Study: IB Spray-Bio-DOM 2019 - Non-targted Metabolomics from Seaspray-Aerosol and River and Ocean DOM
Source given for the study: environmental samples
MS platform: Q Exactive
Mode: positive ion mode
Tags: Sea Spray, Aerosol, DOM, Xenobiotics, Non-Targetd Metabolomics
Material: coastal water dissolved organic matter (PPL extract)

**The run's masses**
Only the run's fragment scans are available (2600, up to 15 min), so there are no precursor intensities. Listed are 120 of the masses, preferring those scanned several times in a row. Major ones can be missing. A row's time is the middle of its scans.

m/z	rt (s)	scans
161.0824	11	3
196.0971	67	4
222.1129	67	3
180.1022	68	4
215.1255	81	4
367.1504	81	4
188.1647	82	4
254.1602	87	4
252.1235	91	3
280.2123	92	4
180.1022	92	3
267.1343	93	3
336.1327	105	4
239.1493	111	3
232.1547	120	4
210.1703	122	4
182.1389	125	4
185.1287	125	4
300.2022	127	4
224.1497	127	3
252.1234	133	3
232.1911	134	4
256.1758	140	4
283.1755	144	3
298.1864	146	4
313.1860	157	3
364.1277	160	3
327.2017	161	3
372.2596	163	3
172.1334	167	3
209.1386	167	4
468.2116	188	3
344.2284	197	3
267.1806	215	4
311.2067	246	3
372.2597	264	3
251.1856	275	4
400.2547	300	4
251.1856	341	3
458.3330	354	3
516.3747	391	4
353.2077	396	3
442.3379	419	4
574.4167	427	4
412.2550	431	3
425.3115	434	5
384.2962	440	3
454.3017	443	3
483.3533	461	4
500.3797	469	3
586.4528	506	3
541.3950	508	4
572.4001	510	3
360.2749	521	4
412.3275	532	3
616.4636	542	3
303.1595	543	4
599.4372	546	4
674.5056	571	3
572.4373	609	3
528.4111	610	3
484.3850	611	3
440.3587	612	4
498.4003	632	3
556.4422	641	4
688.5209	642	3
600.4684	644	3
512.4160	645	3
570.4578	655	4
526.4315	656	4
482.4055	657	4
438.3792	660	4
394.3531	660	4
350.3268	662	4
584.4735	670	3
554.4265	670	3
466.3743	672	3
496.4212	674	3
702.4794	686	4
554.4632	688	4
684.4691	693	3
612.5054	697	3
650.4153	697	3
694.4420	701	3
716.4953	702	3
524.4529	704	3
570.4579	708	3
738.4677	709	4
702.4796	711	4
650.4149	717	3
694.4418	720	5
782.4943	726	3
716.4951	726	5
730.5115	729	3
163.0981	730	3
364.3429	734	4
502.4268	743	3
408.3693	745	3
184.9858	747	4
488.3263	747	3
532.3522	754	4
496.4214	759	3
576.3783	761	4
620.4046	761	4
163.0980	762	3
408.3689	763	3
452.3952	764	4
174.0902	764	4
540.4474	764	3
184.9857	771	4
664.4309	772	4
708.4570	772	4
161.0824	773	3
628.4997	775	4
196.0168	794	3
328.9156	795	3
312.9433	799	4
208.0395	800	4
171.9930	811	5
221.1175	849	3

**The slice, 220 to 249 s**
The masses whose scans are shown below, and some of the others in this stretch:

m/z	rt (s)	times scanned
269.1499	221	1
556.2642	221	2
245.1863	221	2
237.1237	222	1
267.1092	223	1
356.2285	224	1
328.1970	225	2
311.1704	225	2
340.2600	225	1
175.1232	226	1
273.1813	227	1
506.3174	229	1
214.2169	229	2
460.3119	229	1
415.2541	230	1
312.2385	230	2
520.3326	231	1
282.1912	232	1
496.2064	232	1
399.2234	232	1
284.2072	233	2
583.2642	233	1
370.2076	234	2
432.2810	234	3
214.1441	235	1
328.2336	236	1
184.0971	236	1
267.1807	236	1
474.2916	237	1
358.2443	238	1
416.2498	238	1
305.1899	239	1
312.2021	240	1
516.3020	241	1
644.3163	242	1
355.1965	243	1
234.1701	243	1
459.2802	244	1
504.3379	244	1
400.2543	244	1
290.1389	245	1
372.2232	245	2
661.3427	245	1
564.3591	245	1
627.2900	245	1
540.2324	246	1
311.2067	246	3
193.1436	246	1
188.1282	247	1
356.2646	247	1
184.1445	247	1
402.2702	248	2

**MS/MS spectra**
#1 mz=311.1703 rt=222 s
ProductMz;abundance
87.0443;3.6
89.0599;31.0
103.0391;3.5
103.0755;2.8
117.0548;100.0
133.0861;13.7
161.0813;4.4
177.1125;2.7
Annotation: Ion formula C13H27O8+; adduct and structure open.
Assigned peaks: m/z 89.0599 C4H9O2+; m/z 117.0548 C5H9O3+; m/z 161.0813 C7H13O4+

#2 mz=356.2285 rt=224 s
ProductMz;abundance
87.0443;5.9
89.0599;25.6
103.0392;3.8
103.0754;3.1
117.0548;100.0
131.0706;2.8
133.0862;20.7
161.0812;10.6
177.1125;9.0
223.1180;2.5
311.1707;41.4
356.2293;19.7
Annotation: Likely formula C15H30O8 ([M+NH4]+, ion C15H34NO8+).
Assigned peaks: m/z 87.0443 C4H7O2+; m/z 89.0599 C4H9O2+; m/z 117.0548 C5H9O3+; m/z 161.0812 C7H13O4+; m/z 177.1125 C8H17O4+; m/z 311.1707 C13H27O8+ (loss of C2H7N); m/z 356.2293 precursor

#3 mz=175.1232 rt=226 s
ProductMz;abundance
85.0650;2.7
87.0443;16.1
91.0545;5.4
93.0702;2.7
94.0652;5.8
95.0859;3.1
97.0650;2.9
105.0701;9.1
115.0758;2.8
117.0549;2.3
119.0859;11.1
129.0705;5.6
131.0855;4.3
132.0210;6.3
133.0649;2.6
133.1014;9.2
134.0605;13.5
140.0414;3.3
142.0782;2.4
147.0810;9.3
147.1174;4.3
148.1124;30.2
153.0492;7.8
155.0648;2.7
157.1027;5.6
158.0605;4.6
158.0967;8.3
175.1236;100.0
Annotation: Ion formula C11H15N2+; adduct and structure open.
Assigned peaks: m/z 91.0545 C7H7+ (loss of C4H8N2); m/z 93.0702 C7H9+ (loss of C4H6N2); m/z 94.0652 C6H8N+ (loss of C5H7N); m/z 95.0859 C7H11+ (loss of C4H4N2); m/z 105.0701 C8H9+ (loss of C3H6N2); m/z 119.0859 C9H11+ (loss of C2H4N2); m/z 129.0705 C10H9+ (loss of CH6N2); m/z 131.0855 C10H11+ (loss of CH4N2); m/z 148.1124 C10H14N+ (loss of HCN); m/z 158.0967 C11H12N+ (loss of NH3); m/z 175.1236 precursor

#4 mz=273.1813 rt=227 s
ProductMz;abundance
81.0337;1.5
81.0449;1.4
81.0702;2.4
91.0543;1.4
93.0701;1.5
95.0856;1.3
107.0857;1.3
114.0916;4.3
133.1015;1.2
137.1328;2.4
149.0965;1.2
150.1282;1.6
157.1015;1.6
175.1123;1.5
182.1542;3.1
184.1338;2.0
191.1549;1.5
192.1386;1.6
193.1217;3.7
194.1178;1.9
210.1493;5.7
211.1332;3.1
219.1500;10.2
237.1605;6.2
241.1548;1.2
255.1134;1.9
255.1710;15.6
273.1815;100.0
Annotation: Likely formula C13H24N2O4 ([M+H]+, ion C13H25N2O4+).
Assigned peaks: m/z 81.0337 C5H5O+; m/z 81.0449 C4H5N2+; m/z 81.0702 C6H9+; m/z 91.0543 C7H7+; m/z 93.0701 C7H9+; m/z 95.0856 C7H11+; m/z 107.0857 C8H11+; m/z 114.0916 C6H12NO+; m/z 137.1328 C10H17+; m/z 149.0965 C10H13O+; m/z 150.1282 C10H16N+; m/z 157.1015 C12H13+; m/z 175.1123 C12H15O+; m/z 182.1542 C11H20NO+ (loss of C2H5NO3); m/z 184.1338 C10H18NO2+ (loss of C3H7NO2); m/z 191.1549 C12H19N2+; m/z 192.1386 C12H18NO+; m/z 193.1217 C12H17O2+; m/z 194.1178 C11H16NO2+; m/z 210.1493 C12H20NO2+ (loss of CH5NO2); m/z 211.1332 C12H19O3+ (loss of CH6N2O); m/z 219.1500 C13H19N2O+ (loss of 3 H2O); m/z 237.1605 C13H21N2O2+ (loss of 2 H2O); m/z 241.1548 C12H21N2O3+ (loss of CH4O); m/z 255.1710 C13H23N2O3+ (loss of H2O); m/z 273.1815 precursor

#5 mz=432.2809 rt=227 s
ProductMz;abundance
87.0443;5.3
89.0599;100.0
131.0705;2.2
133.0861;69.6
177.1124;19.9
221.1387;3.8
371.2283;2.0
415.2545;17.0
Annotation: [M+NH4]+ of C18H38O10, probably Nonaethylene glycol, OCCOCCOCCOCCOCCOCCOCCOCCOCCO. Likely class: Organooxygen compounds.
Assigned peaks: m/z 87.0443 C4H7O2+; m/z 89.0599 C4H9O2+ (*CCOCCO); m/z 177.1124 C8H17O4+ (*CCOCCOCCOCCO); m/z 415.2545 C18H39O10+ (loss of NH3)
Possible structures for C18H38O10 [M+NH4]+ (probability): 72% Nonaethylene glycol, OCCOCCOCCOCCOCCOCCOCCOCCOCCO; 28% other

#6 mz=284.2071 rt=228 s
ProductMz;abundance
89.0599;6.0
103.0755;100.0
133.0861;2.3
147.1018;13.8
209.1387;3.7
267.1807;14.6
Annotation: Likely formula C12H26O6 ([M+NH4]+, ion C12H30NO6+). Likely class: Organooxygen compounds.
Assigned peaks: m/z 89.0599 C4H9O2+; m/z 103.0755 C5H11O2+; m/z 147.1018 C7H15O3+; m/z 267.1807 C12H27O6+ (loss of NH3)

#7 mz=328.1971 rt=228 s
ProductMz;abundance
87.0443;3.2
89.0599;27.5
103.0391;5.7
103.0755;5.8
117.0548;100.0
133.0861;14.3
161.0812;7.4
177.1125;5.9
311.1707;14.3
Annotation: [M+NH4]+ of C13H26O8, probably COC(=O)COCCOCCOCCOCCOCCO. Likely class: Carboxylic acids and derivatives.
Assigned peaks: m/z 89.0599 C4H9O2+ (*CCOCCO); m/z 103.0391 C4H7O3+; m/z 103.0755 C5H11O2+; m/z 117.0548 C5H9O3+; m/z 161.0812 C7H13O4+; m/z 177.1125 C8H17O4+ (*CCOCCOCCOCCO); m/z 311.1707 C13H27O8+ (loss of NH3)
Possible structures for C13H26O8 [M+NH4]+ (probability): 73% COC(=O)COCCOCCOCCOCCOCCO; 27% other

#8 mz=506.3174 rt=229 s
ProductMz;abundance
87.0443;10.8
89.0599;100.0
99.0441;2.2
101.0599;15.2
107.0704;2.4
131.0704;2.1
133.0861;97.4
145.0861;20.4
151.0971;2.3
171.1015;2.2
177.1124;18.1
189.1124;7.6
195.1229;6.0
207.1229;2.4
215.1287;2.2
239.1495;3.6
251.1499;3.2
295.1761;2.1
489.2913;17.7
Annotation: Level 3: related to the [M+NH4]+ ion of undecaethylene glycol, OCCOCCOCCOCCOCCOCCOCCOCCOCCOCCOCCO, with -CH2 (-14.0157 Da). (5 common, 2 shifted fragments) Formula C21H44O12, [M+NH4]+. The formula is firmer than the structure.
Assigned peaks: m/z 87.0443 C4H7O2+; m/z 89.0599 C4H9O2+; m/z 131.0704 C6H11O3+; m/z 177.1124 C8H17O4+; m/z 207.1229 C9H19O5+; m/z 489.2913 C21H45O12+ (loss of NH3)

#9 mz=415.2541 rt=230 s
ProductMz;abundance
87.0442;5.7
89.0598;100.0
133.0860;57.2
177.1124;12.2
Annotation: Elutes with scan 5, and together they fit one molecule, C18H38O10, as [M+NH4]+ there and [M+H]+ here. Tentative: Nonaethylene glycol (C18H38O10, [M+H]+), OCCOCCOCCOCCOCCOCCOCCOCCOCCO, or a close isomer. Belongs to Organic oxygen compounds / Organooxygen compounds.
Assigned peaks: m/z 87.0442 C4H7O2+; m/z 89.0598 C4H9O2+; m/z 177.1124 C8H17O4+

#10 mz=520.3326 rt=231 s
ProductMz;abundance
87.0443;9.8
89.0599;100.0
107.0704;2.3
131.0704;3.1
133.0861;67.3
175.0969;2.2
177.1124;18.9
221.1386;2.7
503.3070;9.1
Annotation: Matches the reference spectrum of undecaethylene glycol. Formula C22H46O12, ion [M+NH4]+, structure OCCOCCOCCOCCOCCOCCOCCOCCOCCOCCOCCO. (Organooxygen compounds).
Assigned peaks: m/z 87.0443 C4H7O2+; m/z 89.0599 C4H9O2+ (*CCOCCO); m/z 131.0704 C6H11O3+; m/z 175.0969 C8H15O4+; m/z 177.1124 C8H17O4+ (*CCOCCOCCOCCO); m/z 221.1386 C10H21O5+ (*CCOCCOCCOCCOCCO); m/z 503.3070 C22H47O12+ (loss of NH3)

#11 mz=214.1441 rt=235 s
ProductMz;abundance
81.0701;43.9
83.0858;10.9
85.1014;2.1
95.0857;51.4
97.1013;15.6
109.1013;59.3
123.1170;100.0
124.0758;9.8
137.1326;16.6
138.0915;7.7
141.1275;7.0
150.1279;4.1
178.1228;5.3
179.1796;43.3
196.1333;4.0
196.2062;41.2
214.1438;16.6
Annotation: Ion formula C11H20NO3+; adduct and structure open.
Assigned peaks: m/z 81.0701 C6H9+; m/z 83.0858 C6H11+; m/z 95.0857 C7H11+; m/z 97.1013 C7H13+; m/z 109.1013 C8H13+; m/z 123.1170 C9H15+ (loss of C2H5NO3); m/z 124.0758 C7H10NO+ (loss of C4H10O2); m/z 137.1326 C10H17+ (loss of CH3NO3); m/z 138.0915 C8H12NO+ (loss of C3H8O2); m/z 141.1275 C9H17O+ (loss of C2H3NO2); m/z 150.1279 C10H16N+ (loss of CH2O2 + H2O); m/z 178.1228 C11H16NO+ (loss of 2 H2O); m/z 196.1333 C11H18NO2+ (loss of H2O); m/z 214.1438 precursor

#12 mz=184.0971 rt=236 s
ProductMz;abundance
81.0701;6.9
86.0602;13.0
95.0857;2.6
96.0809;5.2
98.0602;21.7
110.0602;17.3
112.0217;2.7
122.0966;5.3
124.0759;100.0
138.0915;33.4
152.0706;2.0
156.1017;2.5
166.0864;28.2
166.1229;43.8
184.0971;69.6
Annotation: Ion formula C9H14NO3+; adduct and structure open.
Assigned peaks: m/z 81.0701 C6H9+; m/z 86.0602 C4H8NO+ (loss of C5H6O2); m/z 96.0809 C6H10N+ (loss of C3H4O3); m/z 98.0602 C5H8NO+ (loss of C4H6O2); m/z 110.0602 C6H8NO+ (loss of C3H6O2); m/z 122.0966 C8H12N+ (loss of CH2O3); m/z 124.0759 C7H10NO+ (loss of C2H4O2); m/z 138.0915 C8H12NO+ (loss of CH2O2); m/z 166.0864 C9H12NO2+ (loss of H2O); m/z 184.0971 precursor

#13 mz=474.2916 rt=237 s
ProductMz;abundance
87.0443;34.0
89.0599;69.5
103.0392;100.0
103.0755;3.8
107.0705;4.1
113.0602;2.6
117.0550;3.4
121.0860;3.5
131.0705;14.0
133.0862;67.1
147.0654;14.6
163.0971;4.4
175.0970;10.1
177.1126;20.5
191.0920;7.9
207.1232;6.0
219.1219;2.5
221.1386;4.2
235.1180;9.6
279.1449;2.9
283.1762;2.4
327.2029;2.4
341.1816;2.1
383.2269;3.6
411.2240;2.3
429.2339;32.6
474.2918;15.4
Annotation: Likely formula C20H40O11 ([M+NH4]+, ion C20H44NO11+).
Assigned peaks: m/z 87.0443 C4H7O2+; m/z 89.0599 C4H9O2+; m/z 103.0392 C4H7O3+; m/z 107.0705 C4H11O3+; m/z 131.0705 C6H11O3+; m/z 147.0654 C6H11O4+; m/z 163.0971 C7H15O4+; m/z 175.0970 C8H15O4+; m/z 177.1126 C8H17O4+; m/z 191.0920 C8H15O5+; m/z 207.1232 C9H19O5+; m/z 221.1386 C10H21O5+; m/z 235.1180 C10H19O6+; m/z 429.2339 C18H37O11+ (loss of C2H7N); m/z 474.2918 precursor
Possible structures for C20H40O11 [M+NH4]+ (probability): 19% CCOC(=O)COCCOCCOCCOCCOCCOCCOCCOCCO (in silico); 81% other

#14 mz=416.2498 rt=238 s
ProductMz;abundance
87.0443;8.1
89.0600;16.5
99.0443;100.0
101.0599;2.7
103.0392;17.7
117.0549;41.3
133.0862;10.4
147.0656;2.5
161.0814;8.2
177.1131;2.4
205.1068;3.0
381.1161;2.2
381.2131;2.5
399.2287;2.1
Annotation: Likely formula C17H34O10 ([M+NH4]+, ion C17H38NO10+).
Assigned peaks: m/z 87.0443 C4H7O2+; m/z 89.0600 C4H9O2+; m/z 99.0443 C5H7O2+; m/z 103.0392 C4H7O3+; m/z 117.0549 C5H9O3+; m/z 161.0814 C7H13O4+

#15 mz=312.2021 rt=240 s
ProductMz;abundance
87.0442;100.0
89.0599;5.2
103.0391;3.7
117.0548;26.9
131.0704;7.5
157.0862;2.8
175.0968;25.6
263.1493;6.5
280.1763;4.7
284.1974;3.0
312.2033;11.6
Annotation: Likely formula C13H26O7 ([M+NH4]+, ion C13H30NO7+).
Assigned peaks: m/z 87.0442 C4H7O2+; m/z 89.0599 C4H9O2+; m/z 117.0548 C5H9O3+; m/z 131.0704 C6H11O3+; m/z 263.1493 C12H23O6+; m/z 280.1763 C12H26NO6+ (loss of CH4O); m/z 312.2033 precursor
Possible structures for C13H26O7 [M+NH4]+ (probability): 6% 2-methoxy-1,4,7,10,13,16-hexaoxacyclooctadecane, COC1COCCOCCOCCOCCOCCO1; 5% COCCOCCOCCOCCOCCC(=O)OC; 3% COCCOCCOCCOCCOCCOC(C)=O; 86% other

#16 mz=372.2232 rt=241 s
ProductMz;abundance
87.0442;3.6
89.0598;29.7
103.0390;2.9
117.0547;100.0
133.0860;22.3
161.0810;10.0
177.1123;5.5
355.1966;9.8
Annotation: [M+NH4]+ of C15H30O9, probably COC(=O)COCCOCCOCCOCCOCCOCCO. Likely class: Carboxylic acids and derivatives.
Assigned peaks: m/z 89.0598 C4H9O2+ (*CCOCCO); m/z 117.0547 C5H9O3+; m/z 161.0810 C7H13O4+; m/z 177.1123 C8H17O4+ (*CCOCCOCCOCCO); m/z 355.1966 C15H31O9+ (loss of NH3)
Possible structures for C15H30O9 [M+NH4]+ (probability): 73% COC(=O)COCCOCCOCCOCCOCCOCCO; 5% O=C(O)CCOCCOCCOCCOCCOCCOCCO; 22% other

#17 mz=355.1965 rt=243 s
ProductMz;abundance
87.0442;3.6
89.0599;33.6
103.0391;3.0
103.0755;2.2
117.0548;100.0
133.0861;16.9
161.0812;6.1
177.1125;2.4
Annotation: Appears at about the same time as scan 16, and the two masses fit one molecule, C15H30O9, as [M+NH4]+ there and [M+H]+ here. The ion is then C15H31O9+.
Assigned peaks: m/z 89.0599 C4H9O2+; m/z 117.0548 C5H9O3+; m/z 161.0812 C7H13O4+

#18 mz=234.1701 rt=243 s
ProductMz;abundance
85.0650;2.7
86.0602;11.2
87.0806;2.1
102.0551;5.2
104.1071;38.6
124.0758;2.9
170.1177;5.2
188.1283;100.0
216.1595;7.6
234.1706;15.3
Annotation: Ion formula C11H24NO4+; adduct and structure open. Likely class: Organooxygen compounds.
Assigned peaks: m/z 86.0602 C4H8NO+; m/z 102.0551 C4H8NO2+; m/z 104.1071 C5H14NO+; m/z 170.1177 C9H16NO2+; m/z 188.1283 C9H18NO3+ (loss of C2H6O); m/z 216.1595 C11H22NO3+ (loss of H2O); m/z 234.1706 precursor

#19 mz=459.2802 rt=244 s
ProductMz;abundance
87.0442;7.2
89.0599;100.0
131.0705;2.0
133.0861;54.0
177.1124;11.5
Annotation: Ion formula C20H43O11+; adduct and structure open. Likely class: Organooxygen compounds.
Assigned peaks: m/z 87.0442 C4H7O2+; m/z 89.0599 C4H9O2+; m/z 177.1124 C8H17O4+

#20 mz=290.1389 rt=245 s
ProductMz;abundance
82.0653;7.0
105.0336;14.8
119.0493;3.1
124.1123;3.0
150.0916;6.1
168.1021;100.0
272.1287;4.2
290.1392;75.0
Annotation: [M+H]+, C16H19NO4, CN1C2CCC1C(C(=O)O)C(OC(=O)c1ccccc1)C2, Benzoylecgonine [level 2] Isomers are not excluded.
Assigned peaks: m/z 82.0653 C5H8N+; m/z 105.0336 C7H5O+ benzoyl; m/z 119.0493 C8H7O+; m/z 124.1123 C8H14N+; m/z 150.0916 C9H12NO+; m/z 168.1021 C9H14NO2+ (*C1CC2CCC(C1C(=O)O)N2C); m/z 272.1287 C16H18NO3+ (loss of H2O); m/z 290.1392 precursor

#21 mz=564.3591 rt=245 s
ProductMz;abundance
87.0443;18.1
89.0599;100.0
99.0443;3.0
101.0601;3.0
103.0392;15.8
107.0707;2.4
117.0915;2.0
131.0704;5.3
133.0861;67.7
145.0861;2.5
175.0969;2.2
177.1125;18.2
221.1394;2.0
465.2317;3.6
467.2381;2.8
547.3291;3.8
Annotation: C24H50O13, [M+NH4]+: dodecaethylene glycol or an isomer (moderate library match). OCCOCCOCCOCCOCCOCCOCCOCCOCCOCCOCCOCCO. Compound class: Organic oxygen compounds / Organooxygen compounds.
Assigned peaks: m/z 87.0443 C4H7O2+; m/z 89.0599 C4H9O2+; m/z 117.0915 C6H13O2+; m/z 131.0704 C6H11O3+; m/z 175.0969 C8H15O4+; m/z 177.1125 C8H17O4+; m/z 221.1394 C10H21O5+

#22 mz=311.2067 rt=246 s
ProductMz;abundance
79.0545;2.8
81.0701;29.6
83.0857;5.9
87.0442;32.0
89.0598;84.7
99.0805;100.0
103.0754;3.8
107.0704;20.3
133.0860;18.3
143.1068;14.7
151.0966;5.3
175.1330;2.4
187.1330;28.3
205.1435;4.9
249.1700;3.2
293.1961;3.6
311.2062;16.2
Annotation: Likely formula C14H30O7 ([M+H]+, ion C14H31O7+).
Assigned peaks: m/z 81.0701 C6H9+; m/z 83.0857 C6H11+; m/z 87.0442 C4H7O2+; m/z 89.0598 C4H9O2+; m/z 99.0805 C6H11O+; m/z 107.0704 C4H11O3+; m/z 143.1068 C8H15O2+; m/z 151.0966 C6H15O4+; m/z 205.1435 C10H21O4+; m/z 311.2062 precursor

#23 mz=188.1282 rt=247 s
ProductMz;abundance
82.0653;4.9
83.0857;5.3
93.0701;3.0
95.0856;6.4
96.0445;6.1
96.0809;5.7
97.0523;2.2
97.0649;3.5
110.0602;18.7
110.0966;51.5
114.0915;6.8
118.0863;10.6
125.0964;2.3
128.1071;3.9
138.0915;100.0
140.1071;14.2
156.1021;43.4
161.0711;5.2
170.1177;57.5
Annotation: Ion formula C9H18NO3+; adduct and structure open. Possibly formed in the source.
Assigned peaks: m/z 82.0653 C5H8N+; m/z 83.0857 C6H11+; m/z 95.0856 C7H11+ (loss of C2H7NO3); m/z 96.0445 C5H6NO+; m/z 96.0809 C6H10N+ (loss of C3H8O3); m/z 110.0602 C6H8NO+; m/z 110.0966 C7H12N+ (loss of C2H6O3); m/z 114.0915 C6H12NO+ (loss of C3H6O2); m/z 118.0863 C5H12NO2+ (loss of C4H6O); m/z 138.0915 C8H12NO+; m/z 140.1071 C8H14NO+ (loss of CH4O2); m/z 156.1021 C8H14NO2+ (loss of CH4O); m/z 170.1177 C9H16NO2+ (loss of H2O)

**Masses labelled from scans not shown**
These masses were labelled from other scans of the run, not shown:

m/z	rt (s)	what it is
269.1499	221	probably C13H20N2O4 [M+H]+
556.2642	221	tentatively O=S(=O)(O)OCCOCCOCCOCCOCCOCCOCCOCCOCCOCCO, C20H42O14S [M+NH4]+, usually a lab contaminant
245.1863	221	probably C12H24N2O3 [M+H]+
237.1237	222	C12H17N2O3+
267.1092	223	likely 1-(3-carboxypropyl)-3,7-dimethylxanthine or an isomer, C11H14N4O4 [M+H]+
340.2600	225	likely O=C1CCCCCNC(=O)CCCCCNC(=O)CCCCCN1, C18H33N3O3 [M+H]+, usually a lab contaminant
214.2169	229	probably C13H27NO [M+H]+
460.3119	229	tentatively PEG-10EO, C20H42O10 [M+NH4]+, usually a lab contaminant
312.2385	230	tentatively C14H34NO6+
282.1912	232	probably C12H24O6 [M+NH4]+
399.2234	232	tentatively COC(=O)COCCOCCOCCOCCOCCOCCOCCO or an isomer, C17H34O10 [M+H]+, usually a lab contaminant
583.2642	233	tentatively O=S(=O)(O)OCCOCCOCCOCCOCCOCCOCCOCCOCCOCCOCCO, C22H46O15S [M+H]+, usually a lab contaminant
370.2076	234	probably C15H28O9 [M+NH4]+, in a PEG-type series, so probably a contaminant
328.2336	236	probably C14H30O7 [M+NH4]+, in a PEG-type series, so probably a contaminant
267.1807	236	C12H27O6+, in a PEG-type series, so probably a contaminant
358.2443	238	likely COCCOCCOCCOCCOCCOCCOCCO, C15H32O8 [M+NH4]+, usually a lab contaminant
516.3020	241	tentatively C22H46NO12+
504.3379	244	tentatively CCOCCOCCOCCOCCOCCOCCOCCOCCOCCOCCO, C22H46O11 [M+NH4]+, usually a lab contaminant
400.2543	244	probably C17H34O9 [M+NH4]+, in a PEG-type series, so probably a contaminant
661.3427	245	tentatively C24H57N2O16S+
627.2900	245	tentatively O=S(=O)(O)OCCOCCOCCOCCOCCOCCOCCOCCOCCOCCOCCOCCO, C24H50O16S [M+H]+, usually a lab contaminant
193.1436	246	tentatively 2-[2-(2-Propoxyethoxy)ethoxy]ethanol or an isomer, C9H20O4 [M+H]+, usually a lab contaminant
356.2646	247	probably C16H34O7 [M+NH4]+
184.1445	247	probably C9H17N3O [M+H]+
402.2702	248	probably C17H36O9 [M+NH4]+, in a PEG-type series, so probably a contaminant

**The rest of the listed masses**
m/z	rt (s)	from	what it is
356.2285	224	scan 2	probably C15H30O8 [M+NH4]+, in a PEG-type series, so probably a contaminant
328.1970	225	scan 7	likely COC(=O)COCCOCCOCCOCCOCCO, C13H26O8 [M+NH4]+, usually a lab contaminant
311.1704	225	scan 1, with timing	probably [M+H]+ of the molecule that gives 328.1970 (likely COC(=O)COCCOCCOCCOCCOCCO), usually a lab contaminant
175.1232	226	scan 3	C11H15N2+
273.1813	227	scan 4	probably C13H24N2O4 [M+H]+
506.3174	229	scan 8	probably C21H44O12 [M+NH4]+, in a PEG-type series, so probably a contaminant
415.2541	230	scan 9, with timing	probably [M+H]+ of the molecule that gives 432.2810 (likely Nonaethylene glycol), usually a lab contaminant
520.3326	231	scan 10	putatively undecaethylene glycol, C22H46O12 [M+NH4]+, usually a lab contaminant
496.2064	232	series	probably an ethoxylated polymer, one of a series 44.026 Da apart in neutral mass
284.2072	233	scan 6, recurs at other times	probably C12H26O6 [M+NH4]+ (perhaps background, or a peak's tail)
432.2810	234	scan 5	likely Nonaethylene glycol, C18H38O10 [M+NH4]+, usually a lab contaminant
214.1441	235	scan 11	C11H20NO3+
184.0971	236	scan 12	C9H14NO3+
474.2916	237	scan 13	probably C20H40O11 [M+NH4]+, in a PEG-type series, so probably a contaminant
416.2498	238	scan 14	probably C17H34O10 [M+NH4]+, in a PEG-type series, so probably a contaminant
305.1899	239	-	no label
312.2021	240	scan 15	probably C13H26O7 [M+NH4]+, in a PEG-type series, so probably a contaminant
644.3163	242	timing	probably [M+NH4]+ of the molecule that gives 627.2900 (C24H50O16S), usually a lab contaminant
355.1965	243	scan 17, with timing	probably [M+H]+ of the molecule that gives 372.2232 (likely COC(=O)COCCOCCOCCOCCOCCOCCO), usually a lab contaminant
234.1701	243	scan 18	C11H24NO4+
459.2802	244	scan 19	C20H43O11+, in a PEG-type series, so probably a contaminant
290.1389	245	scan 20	putatively Benzoylecgonine, C16H19NO4 [M+H]+
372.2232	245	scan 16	likely COC(=O)COCCOCCOCCOCCOCCOCCO, C15H30O9 [M+NH4]+, usually a lab contaminant
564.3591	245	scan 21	tentatively dodecaethylene glycol or an isomer, C24H50O13 [M+NH4]+, usually a lab contaminant
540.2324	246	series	probably an ethoxylated polymer, one of a series 44.026 Da apart in neutral mass
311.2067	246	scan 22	probably C14H30O7 [M+H]+, in a PEG-type series, so probably a contaminant
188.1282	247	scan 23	C9H18NO3+

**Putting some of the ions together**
- At 225 s, 2 masses probably come from one molecule, likely COC(=O)COCCOCCOCCOCCOCCO (C13H26O8), usually a lab contaminant: 328.1970 [M+NH4]+ and 311.1704 [M+H]+.
- At 234 s, 2 masses probably come from one molecule, likely Nonaethylene glycol (C18H38O10), usually a lab contaminant: 432.2810 [M+NH4]+ and 415.2541 [M+H]+.
- At 245 s, 2 masses probably come from one molecule, likely COC(=O)COCCOCCOCCOCCOCCOCCO (C15H30O9), usually a lab contaminant: 372.2232 [M+NH4]+ and 355.1965 [M+H]+.
- At 245 s, 2 masses probably come from one molecule, tentatively O=S(=O)(O)OCCOCCOCCOCCOCCOCCOCCOCCOCCOCCOCCOCCO (C24H50O16S), usually a lab contaminant: 627.2900 [M+H]+ and 644.3163 [M+NH4]+.